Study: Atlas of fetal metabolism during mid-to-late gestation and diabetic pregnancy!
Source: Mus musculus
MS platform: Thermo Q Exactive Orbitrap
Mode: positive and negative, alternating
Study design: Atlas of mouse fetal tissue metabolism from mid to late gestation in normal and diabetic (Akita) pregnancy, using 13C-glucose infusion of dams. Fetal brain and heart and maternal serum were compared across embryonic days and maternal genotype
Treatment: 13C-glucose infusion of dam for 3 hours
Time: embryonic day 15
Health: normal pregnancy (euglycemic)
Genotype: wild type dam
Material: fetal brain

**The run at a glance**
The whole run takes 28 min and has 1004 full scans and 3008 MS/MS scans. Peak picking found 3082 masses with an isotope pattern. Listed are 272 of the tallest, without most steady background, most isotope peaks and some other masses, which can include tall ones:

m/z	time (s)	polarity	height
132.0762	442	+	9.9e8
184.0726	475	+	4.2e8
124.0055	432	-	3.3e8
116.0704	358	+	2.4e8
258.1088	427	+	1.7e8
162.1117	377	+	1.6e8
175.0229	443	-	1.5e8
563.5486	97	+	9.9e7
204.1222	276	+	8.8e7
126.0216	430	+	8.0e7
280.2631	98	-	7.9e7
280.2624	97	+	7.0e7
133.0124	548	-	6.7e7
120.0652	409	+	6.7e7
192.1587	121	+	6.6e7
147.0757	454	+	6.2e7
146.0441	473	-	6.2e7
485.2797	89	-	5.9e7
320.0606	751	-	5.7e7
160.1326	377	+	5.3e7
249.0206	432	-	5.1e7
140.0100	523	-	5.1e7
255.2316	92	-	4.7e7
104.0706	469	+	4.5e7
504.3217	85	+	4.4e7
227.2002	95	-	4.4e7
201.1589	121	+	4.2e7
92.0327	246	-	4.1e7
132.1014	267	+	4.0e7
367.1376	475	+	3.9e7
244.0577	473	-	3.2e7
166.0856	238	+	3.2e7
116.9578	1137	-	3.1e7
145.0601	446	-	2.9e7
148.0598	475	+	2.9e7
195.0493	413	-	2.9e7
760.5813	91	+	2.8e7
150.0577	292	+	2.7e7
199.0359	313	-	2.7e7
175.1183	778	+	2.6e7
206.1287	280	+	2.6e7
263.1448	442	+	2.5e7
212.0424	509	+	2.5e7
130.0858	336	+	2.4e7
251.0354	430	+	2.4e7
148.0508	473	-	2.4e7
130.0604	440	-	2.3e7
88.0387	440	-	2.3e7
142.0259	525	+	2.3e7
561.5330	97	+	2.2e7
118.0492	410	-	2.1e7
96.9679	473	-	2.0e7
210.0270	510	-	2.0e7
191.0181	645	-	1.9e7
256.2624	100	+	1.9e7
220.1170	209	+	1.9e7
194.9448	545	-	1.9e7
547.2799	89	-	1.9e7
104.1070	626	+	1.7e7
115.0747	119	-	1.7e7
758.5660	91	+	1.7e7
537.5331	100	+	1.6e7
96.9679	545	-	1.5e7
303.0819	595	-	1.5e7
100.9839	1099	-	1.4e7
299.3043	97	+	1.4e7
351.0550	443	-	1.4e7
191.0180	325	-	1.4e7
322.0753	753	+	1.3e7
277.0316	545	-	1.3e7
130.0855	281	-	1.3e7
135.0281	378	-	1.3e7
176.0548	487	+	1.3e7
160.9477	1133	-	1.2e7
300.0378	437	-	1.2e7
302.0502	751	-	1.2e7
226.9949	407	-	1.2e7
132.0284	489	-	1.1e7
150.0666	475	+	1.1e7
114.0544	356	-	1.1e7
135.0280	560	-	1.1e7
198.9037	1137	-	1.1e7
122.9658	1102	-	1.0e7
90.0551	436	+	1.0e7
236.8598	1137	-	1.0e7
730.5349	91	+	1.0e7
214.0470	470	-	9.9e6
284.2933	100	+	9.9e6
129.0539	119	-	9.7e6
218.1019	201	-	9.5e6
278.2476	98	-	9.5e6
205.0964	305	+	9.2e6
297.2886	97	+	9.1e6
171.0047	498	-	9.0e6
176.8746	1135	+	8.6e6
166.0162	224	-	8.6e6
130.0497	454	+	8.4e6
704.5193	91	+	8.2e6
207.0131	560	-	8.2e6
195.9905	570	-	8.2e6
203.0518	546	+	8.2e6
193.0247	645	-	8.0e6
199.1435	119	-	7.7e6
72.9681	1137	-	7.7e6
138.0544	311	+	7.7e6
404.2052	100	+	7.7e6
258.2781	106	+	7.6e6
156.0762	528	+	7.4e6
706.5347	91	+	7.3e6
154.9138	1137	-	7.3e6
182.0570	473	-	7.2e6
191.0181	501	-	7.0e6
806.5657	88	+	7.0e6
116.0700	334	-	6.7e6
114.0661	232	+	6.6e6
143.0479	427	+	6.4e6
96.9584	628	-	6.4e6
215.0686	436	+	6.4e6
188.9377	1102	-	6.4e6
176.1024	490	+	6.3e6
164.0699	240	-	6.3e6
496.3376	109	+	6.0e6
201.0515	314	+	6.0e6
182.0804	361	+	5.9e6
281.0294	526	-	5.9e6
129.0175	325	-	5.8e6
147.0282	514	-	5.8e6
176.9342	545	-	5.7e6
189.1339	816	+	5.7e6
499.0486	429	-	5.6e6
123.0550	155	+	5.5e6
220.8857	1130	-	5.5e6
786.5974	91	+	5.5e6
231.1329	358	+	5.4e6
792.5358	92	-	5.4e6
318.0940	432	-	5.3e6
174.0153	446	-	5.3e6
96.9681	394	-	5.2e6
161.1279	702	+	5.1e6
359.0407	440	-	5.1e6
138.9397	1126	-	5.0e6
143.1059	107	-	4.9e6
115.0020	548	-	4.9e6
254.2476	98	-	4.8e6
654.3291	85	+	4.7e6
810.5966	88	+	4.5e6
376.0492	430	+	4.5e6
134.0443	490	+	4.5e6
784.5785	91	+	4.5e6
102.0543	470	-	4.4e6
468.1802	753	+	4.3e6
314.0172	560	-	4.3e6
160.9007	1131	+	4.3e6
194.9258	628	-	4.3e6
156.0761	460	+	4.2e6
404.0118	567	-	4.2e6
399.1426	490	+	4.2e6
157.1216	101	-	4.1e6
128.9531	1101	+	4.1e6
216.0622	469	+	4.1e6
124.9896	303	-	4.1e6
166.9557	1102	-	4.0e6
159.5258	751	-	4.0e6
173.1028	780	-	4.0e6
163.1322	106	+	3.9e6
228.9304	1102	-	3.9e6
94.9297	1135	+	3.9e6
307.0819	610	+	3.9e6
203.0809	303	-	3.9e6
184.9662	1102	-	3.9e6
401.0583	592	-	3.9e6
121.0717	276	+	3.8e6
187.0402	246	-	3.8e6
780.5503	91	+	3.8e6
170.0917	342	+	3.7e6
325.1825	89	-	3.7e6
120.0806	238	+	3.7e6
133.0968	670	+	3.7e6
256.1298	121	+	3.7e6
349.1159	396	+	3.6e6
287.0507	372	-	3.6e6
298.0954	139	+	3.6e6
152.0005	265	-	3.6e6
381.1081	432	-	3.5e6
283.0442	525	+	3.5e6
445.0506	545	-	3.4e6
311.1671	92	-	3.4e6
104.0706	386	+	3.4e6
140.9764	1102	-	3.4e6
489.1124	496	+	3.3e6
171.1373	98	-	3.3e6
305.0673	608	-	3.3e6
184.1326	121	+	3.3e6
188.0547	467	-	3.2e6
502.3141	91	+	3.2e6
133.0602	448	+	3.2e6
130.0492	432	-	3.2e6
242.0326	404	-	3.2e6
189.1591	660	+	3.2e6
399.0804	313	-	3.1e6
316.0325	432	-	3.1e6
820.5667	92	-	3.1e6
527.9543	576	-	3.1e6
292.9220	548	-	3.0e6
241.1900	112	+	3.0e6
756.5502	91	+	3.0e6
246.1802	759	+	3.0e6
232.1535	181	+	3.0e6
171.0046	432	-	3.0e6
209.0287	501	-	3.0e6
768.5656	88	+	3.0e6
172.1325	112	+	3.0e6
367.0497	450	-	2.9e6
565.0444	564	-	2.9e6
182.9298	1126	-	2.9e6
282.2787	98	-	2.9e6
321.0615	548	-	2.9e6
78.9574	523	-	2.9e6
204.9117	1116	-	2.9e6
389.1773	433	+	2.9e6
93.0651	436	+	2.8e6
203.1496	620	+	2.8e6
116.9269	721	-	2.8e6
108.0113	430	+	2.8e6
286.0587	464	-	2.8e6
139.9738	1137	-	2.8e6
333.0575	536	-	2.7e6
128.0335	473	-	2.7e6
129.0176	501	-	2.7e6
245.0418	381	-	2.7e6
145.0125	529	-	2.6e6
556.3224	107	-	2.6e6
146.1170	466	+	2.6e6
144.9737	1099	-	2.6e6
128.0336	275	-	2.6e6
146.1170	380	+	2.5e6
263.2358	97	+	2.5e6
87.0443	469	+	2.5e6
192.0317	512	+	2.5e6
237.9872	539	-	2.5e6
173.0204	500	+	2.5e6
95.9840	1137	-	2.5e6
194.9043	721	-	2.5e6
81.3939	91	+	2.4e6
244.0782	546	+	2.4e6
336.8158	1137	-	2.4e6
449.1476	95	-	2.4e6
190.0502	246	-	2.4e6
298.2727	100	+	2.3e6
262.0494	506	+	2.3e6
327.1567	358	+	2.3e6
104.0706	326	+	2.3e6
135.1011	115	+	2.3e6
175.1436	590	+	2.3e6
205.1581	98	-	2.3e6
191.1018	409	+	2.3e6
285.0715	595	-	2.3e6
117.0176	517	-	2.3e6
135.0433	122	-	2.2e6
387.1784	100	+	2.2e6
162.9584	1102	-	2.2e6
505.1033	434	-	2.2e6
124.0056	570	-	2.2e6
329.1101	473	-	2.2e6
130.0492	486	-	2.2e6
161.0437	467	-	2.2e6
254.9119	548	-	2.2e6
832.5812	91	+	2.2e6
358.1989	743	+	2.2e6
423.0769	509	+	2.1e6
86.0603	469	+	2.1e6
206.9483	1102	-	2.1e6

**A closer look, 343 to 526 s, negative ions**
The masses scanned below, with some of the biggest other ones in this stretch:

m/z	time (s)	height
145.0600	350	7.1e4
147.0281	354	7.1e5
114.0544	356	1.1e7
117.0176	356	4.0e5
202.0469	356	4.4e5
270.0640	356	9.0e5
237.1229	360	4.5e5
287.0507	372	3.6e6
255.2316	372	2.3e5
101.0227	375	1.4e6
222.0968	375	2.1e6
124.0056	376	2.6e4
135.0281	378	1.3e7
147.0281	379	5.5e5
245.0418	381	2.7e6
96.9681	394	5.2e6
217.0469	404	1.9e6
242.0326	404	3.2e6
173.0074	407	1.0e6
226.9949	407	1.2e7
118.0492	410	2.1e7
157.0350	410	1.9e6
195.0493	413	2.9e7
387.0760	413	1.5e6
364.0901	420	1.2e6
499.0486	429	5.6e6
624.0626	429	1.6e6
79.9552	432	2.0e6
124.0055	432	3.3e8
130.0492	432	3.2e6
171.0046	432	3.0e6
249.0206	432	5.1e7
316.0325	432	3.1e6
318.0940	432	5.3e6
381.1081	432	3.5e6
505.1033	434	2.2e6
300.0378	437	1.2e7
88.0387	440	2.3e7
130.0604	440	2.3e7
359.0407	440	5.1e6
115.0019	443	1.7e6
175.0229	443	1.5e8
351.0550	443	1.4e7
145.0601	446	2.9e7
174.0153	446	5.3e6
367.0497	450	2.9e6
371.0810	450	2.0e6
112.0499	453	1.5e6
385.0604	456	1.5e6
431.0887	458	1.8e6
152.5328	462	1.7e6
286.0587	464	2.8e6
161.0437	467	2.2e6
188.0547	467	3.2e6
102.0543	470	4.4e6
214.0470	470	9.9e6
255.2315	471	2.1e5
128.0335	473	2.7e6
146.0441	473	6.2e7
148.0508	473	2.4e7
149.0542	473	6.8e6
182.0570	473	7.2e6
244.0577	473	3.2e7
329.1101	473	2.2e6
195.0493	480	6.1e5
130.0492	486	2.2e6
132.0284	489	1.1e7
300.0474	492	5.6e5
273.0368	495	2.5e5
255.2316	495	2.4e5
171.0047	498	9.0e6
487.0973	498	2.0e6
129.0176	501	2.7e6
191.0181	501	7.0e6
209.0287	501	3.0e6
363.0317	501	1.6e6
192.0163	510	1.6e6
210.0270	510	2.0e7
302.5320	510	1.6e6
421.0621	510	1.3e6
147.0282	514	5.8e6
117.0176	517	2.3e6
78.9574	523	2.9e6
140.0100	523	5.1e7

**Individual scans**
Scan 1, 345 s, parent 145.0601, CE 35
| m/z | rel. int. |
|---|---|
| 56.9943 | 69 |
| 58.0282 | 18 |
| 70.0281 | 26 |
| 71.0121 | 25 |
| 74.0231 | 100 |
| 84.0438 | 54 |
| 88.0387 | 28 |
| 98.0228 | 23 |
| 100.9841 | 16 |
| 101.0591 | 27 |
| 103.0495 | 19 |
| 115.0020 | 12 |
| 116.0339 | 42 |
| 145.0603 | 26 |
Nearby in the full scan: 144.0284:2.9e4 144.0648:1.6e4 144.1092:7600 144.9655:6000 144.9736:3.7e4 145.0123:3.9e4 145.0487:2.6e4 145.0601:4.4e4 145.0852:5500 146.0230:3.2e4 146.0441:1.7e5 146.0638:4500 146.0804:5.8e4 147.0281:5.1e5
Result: No annotation. The spectrum may be mixed.

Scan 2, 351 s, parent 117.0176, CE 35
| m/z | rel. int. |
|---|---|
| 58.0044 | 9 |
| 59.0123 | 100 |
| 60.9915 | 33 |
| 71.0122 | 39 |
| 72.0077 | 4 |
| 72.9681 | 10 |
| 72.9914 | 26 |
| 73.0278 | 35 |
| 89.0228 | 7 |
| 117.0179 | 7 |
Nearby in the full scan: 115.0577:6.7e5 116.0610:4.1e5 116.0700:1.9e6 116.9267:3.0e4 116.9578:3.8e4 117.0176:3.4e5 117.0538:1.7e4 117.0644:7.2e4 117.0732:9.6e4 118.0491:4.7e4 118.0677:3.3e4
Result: Neutral losses: CO2 to 73.0278, CH2O2 to 71.0122.

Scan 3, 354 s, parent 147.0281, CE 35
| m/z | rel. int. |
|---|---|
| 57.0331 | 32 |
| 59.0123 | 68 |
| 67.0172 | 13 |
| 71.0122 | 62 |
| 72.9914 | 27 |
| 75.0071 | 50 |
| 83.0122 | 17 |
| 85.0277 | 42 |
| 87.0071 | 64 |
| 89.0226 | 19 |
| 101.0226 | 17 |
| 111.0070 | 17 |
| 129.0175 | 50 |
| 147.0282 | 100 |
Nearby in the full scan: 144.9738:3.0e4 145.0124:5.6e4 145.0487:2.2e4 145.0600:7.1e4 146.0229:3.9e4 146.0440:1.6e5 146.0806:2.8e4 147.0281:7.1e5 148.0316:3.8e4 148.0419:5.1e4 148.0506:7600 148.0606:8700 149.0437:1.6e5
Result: Neutral losses: H2O to 129.0175, 2 H2O to 111.0070, CH2O2 to 101.0226, C2H4O2 to 87.0071.

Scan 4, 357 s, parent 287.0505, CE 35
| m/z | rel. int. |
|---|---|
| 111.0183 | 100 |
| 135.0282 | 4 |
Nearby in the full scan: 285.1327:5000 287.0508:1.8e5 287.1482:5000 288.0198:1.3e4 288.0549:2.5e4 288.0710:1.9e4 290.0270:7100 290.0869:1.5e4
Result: Best ion formula, uncertain: C10H11N2O8-.

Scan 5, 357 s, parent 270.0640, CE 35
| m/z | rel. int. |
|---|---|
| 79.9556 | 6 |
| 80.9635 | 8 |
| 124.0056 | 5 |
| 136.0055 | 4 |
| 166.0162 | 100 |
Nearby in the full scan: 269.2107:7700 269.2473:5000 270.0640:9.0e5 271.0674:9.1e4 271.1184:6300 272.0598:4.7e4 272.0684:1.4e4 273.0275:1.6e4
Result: C8H16NO7S-; most likely C8H17NO7S as [M-H]-. No structure assigned.

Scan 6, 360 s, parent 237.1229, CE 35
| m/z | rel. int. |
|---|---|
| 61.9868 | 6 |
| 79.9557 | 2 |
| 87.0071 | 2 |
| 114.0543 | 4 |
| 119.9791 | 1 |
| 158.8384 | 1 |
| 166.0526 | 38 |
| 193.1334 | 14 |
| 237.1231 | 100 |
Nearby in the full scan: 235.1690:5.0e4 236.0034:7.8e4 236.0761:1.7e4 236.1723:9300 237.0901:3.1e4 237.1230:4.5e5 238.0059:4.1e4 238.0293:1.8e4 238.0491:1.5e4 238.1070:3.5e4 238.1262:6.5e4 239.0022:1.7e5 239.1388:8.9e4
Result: Best ion formula, uncertain: C12H17N2O3-. This scan alone may not settle the call.

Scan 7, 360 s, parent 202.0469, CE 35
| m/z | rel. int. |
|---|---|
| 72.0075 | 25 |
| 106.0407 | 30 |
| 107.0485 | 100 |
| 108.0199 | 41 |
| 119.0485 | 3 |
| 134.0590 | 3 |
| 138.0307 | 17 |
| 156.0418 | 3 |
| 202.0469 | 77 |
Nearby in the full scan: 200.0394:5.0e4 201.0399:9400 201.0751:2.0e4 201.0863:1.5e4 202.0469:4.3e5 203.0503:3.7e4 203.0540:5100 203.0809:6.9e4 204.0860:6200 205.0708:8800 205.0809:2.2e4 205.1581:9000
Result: Composition C9H9NNaO3-; not identified further. Another ion of the same compound would help confirm this.

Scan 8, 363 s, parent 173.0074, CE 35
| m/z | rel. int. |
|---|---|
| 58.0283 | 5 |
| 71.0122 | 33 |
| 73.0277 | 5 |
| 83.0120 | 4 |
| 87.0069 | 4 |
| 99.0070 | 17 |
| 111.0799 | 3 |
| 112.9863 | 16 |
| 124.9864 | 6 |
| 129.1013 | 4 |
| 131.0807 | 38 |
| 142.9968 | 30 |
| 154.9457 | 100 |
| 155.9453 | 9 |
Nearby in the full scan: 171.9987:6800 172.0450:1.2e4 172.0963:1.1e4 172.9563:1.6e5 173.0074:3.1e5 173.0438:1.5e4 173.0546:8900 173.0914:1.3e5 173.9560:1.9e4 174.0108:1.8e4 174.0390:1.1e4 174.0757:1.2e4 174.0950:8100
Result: Composition C6H5O6-; not identified further. This scan alone may not settle the call. Much of the strong signal is not assigned to this ion. The spectrum may be mixed.

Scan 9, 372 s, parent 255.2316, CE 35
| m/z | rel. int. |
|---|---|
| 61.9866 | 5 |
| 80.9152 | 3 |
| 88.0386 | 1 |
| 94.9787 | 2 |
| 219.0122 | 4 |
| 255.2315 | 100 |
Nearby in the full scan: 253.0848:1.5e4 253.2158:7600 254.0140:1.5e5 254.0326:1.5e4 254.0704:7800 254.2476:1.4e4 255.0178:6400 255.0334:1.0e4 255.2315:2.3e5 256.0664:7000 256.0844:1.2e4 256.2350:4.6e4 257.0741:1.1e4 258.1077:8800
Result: Composition C16H31O2-; not identified further.

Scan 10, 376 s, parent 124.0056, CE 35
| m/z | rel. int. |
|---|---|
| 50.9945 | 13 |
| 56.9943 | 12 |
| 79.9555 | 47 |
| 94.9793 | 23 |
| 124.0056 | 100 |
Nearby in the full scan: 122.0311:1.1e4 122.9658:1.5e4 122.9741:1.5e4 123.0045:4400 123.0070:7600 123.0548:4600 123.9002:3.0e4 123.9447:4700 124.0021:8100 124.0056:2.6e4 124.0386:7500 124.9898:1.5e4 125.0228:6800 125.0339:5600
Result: Likely inorganic or metal-containing ion. The spectrum may be mixed.

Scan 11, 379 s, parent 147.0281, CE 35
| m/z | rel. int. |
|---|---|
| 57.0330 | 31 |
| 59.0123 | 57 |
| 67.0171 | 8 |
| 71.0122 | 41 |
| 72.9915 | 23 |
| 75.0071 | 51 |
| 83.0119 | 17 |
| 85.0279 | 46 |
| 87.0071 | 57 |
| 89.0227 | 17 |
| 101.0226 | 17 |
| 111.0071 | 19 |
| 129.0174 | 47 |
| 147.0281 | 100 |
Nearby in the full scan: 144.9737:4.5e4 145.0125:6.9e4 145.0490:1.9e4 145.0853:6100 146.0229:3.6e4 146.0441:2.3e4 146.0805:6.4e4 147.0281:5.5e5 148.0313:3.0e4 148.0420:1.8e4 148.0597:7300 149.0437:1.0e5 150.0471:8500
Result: Neutral losses: H2O to 129.0174, 2 H2O to 111.0071, CH2O2 to 101.0226, C2H4O2 to 87.0071.

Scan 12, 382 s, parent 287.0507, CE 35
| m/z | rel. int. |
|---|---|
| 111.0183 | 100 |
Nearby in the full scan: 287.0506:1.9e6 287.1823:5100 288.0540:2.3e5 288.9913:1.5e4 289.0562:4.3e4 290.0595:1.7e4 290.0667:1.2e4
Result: Best ion formula, uncertain: C10H11N2O8-.

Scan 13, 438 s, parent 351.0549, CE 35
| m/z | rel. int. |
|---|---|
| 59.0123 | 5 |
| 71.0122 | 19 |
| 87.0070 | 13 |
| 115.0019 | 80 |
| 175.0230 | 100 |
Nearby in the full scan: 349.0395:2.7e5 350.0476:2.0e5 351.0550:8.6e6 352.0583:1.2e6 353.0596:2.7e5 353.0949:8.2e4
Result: Composition C12H15O12-; not identified further. Much of the strong signal is not assigned to this ion.

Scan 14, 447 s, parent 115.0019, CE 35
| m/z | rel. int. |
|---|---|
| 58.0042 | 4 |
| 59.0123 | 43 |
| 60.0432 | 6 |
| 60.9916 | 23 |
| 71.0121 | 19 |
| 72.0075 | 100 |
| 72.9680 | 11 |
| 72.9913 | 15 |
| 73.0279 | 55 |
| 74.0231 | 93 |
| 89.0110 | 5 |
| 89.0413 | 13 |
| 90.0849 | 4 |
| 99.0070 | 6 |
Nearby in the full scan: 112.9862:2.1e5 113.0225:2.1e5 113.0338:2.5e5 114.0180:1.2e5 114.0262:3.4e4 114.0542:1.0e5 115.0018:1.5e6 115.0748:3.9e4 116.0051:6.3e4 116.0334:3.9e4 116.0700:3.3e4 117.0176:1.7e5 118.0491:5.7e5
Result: Neutral losses: C2H2O to 72.9913, CO2 to 71.0121.

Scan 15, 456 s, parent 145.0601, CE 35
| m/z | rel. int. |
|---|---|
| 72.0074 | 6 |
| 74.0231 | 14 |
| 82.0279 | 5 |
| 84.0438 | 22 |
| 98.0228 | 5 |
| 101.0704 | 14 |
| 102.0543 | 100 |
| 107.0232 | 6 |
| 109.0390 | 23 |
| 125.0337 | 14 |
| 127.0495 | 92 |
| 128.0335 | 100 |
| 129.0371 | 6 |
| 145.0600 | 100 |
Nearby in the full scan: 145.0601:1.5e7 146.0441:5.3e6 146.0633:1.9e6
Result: Neutral losses: NH3 to 128.0335, H2O to 127.0495, 2 H2O to 109.0390, HNCO to 102.0543.

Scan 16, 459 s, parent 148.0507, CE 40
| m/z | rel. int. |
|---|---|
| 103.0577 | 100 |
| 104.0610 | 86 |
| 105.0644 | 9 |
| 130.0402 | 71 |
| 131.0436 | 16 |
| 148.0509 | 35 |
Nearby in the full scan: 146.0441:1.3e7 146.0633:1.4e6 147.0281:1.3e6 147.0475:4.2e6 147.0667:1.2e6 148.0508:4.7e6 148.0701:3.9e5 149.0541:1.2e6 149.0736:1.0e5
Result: Neutral losses: H2O to 130.0402, CO2 to 104.0610. Fragments with one fitting formula: 130.0402 C7H4N3-.

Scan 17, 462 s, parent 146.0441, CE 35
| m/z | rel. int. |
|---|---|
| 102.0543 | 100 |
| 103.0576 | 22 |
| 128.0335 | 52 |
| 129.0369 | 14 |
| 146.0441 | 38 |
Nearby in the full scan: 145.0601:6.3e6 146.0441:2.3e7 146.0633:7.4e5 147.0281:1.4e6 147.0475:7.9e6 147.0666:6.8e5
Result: Neutral losses: H2O to 128.0335, CO2 to 102.0543.

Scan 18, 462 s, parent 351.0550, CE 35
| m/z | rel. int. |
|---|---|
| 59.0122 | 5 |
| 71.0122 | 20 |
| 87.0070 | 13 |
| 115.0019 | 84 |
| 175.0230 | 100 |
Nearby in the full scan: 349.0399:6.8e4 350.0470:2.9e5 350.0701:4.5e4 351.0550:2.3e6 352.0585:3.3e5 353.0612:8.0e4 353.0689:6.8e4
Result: Composition C12H15O12-; not identified further. Much of the strong signal is not assigned to this ion.

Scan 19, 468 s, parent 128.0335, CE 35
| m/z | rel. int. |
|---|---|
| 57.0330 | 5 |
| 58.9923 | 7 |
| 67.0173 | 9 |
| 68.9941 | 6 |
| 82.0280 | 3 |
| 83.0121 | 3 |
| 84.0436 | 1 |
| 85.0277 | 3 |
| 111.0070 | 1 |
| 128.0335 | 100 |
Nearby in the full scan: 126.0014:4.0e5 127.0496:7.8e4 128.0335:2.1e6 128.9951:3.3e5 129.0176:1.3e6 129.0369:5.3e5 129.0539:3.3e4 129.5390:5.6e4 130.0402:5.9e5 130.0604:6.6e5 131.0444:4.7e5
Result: Neutral losses: NH3 to 111.0070, HNCO to 85.0277, CH3NO to 83.0121, CH2O2 to 82.0280.

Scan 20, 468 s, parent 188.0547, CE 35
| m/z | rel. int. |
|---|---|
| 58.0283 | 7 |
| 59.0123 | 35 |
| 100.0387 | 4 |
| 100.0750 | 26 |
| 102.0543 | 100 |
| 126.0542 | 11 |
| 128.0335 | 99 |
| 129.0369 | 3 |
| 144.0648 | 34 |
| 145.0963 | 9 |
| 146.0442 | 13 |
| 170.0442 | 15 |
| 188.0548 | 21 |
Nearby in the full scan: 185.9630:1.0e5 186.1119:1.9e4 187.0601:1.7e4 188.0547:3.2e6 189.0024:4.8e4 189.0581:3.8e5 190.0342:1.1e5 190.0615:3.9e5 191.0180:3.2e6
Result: Composition C7H10NO5-; not identified further. This scan alone may not settle the call.

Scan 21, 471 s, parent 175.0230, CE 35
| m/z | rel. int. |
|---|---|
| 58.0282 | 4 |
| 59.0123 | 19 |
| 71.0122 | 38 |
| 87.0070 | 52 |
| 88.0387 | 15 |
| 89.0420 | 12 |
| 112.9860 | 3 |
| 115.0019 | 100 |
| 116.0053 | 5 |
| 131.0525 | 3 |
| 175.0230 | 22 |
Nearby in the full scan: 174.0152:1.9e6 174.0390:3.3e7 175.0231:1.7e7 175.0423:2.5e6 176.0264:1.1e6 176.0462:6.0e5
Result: Best ion formula, uncertain: C6H7O6-. This scan alone may not settle the call. Much of the strong signal is not assigned to this ion.

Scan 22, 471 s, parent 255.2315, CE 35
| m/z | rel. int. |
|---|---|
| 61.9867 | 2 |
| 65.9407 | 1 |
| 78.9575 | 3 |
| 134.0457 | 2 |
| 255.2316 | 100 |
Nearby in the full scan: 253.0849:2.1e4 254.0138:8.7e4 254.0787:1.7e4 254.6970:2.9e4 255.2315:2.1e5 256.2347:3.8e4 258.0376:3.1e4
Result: Best ion formula, uncertain: C16H31O2-.

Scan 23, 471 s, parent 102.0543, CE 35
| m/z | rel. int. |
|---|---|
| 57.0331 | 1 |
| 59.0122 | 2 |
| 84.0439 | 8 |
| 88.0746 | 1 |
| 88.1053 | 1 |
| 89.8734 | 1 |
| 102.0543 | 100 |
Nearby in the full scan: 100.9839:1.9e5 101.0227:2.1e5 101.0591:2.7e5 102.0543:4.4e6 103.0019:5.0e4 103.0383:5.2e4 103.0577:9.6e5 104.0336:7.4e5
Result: Neutral losses: H2O to 84.0439, CH3NO to 57.0331.

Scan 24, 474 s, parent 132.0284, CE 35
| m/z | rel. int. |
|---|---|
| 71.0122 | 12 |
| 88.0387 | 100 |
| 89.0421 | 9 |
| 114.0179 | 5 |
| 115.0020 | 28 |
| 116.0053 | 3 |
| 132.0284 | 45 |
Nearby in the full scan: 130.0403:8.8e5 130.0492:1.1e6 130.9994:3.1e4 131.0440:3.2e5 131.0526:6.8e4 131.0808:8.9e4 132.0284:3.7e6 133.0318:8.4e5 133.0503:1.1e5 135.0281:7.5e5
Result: Neutral losses: NH3 to 115.0020, CO2 to 88.0387.

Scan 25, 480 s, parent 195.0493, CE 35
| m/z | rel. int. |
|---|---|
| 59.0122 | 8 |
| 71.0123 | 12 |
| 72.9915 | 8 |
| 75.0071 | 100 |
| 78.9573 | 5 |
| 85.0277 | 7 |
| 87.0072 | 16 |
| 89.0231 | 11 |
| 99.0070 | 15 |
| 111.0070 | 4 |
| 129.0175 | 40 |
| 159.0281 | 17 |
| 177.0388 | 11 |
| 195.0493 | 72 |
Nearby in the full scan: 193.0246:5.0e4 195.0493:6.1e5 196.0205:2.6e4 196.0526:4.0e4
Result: Composition C6H11O7-; not identified further. This scan alone may not settle the call. Much of the strong signal is not assigned to this ion.

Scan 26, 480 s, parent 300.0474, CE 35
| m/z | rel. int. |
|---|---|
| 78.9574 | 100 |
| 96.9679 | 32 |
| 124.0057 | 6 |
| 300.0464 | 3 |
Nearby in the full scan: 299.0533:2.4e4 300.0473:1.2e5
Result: Composition C8H15NO9P-; not identified further. This scan alone may not settle the call. Much of the strong signal is not assigned to this ion.

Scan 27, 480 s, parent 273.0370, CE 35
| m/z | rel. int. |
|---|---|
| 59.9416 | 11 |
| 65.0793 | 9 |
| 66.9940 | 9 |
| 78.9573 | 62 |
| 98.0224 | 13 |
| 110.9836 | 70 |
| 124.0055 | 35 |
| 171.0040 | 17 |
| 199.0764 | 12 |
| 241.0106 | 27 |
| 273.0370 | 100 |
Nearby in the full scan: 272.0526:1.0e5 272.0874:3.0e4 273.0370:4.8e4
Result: Best ion formula, uncertain: C7H14O9P-. Much of the strong signal is not assigned to this ion.

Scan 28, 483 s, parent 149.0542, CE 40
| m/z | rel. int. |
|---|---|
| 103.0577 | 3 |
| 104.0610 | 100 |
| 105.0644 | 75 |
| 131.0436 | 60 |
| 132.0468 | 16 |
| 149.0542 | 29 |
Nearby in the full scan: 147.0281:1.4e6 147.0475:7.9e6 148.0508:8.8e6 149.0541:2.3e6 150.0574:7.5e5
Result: Neutral losses: H2O to 131.0436, CO2 to 105.0644.

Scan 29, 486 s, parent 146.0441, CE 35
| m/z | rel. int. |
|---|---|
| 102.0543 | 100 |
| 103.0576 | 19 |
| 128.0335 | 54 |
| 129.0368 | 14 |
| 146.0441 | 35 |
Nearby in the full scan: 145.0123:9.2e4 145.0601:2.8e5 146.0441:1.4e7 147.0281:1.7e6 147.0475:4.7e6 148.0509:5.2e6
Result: Neutral losses: H2O to 128.0335, CO2 to 102.0543.

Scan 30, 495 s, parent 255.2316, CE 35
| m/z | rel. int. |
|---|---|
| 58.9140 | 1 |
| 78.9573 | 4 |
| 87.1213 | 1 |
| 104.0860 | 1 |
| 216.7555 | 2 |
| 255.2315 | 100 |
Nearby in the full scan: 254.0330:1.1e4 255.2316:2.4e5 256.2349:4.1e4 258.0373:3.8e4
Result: Composition C16H31O2-; not identified further.

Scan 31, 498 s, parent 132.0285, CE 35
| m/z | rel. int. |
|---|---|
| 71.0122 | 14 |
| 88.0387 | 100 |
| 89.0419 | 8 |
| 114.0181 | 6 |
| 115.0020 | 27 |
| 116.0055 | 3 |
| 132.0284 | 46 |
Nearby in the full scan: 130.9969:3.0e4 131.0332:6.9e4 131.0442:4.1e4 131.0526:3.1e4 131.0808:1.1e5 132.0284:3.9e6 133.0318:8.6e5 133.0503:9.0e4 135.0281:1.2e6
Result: Neutral losses: NH3 to 115.0020, CO2 to 88.0387.

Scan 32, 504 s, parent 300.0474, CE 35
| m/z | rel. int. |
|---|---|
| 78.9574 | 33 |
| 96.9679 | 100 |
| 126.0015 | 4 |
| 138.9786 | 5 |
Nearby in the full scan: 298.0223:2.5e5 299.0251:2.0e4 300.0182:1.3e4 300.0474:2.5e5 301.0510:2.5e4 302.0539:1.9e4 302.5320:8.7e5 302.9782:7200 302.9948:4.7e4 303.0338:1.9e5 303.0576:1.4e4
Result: Best ion formula, uncertain: C8H15NO9P-. This scan alone may not settle the call. Much of the strong signal is not assigned to this ion.

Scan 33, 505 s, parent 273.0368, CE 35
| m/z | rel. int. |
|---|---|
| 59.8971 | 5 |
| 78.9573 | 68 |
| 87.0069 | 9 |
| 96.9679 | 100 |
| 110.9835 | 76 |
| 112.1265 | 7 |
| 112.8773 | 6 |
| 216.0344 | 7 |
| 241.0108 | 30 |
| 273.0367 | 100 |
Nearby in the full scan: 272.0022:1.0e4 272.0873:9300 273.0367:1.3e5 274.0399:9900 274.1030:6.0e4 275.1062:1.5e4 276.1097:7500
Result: C7H14O9P-; most likely C7H15O9P as [M-H]-. No structure assigned. Much of the strong signal is not assigned to this ion.

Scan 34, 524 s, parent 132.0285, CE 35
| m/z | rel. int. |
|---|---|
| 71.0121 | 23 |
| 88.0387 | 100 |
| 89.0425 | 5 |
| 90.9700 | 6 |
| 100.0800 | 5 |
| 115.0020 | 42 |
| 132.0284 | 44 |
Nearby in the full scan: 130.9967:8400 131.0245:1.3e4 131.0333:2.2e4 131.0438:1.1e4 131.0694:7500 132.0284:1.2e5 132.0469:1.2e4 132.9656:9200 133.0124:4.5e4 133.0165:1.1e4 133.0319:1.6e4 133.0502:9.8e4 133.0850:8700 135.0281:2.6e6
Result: Neutral losses: NH3 to 115.0020, CO2 to 88.0387.

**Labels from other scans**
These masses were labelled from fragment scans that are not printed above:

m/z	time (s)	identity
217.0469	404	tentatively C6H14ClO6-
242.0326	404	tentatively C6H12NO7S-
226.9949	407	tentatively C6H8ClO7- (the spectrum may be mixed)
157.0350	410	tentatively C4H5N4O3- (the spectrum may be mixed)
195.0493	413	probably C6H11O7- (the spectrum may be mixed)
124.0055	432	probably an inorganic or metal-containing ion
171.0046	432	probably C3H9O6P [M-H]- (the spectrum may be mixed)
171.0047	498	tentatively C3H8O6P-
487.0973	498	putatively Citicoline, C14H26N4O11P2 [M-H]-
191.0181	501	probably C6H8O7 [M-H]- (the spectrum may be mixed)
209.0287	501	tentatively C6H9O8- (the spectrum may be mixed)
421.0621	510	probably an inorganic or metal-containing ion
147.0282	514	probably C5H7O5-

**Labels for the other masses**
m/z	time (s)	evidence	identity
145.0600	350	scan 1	unlabelled
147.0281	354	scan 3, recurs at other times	unlabelled (perhaps background, or a peak's tail)
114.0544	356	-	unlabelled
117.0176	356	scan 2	unlabelled
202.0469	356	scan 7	probably C9H9NNaO3-
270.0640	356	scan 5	probably C8H17NO7S [M-H]-
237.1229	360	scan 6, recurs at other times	tentatively C12H17N2O3- (perhaps background, or a peak's tail)
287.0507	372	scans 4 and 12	tentatively C10H11N2O8-
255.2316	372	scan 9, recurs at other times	probably C16H31O2- (perhaps background, or a peak's tail)
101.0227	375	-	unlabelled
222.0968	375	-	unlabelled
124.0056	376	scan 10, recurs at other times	probably an inorganic or metal-containing ion (perhaps background, or a peak's tail)
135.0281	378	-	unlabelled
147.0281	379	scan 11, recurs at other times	unlabelled (perhaps background, or a peak's tail)
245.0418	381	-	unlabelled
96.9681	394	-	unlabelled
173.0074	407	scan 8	probably C6H5O6- (the spectrum may be mixed)
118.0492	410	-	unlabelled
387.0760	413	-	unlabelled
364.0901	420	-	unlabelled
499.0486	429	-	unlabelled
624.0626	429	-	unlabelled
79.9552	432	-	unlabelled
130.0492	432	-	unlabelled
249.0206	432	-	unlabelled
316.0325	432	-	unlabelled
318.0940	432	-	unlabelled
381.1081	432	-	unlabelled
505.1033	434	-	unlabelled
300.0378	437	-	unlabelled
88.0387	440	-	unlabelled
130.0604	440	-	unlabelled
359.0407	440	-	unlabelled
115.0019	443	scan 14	unlabelled
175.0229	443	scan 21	tentatively C6H7O6- (the spectrum may be mixed)
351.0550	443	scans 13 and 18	probably C12H15O12- (the spectrum may be mixed)
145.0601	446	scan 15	unlabelled
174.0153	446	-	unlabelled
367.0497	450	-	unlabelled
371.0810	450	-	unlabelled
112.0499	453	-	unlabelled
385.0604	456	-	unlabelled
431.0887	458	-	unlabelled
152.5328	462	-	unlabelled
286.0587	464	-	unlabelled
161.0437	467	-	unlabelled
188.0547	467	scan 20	probably C7H10NO5-
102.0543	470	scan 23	unlabelled
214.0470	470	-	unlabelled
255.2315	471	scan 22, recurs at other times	tentatively C16H31O2- (perhaps background, or a peak's tail)
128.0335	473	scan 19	unlabelled
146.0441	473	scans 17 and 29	unlabelled
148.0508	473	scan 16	unlabelled
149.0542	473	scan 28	unlabelled
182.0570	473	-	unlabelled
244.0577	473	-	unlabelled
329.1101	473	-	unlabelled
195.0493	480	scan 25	probably C6H11O7- (the spectrum may be mixed)
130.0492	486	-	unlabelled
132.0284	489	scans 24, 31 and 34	unlabelled
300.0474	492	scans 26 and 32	probably C8H15NO9P- (the spectrum may be mixed)
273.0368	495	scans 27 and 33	probably C7H15O9P [M-H]- (the spectrum may be mixed)
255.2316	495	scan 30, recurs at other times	probably C16H31O2- (perhaps background, or a peak's tail)
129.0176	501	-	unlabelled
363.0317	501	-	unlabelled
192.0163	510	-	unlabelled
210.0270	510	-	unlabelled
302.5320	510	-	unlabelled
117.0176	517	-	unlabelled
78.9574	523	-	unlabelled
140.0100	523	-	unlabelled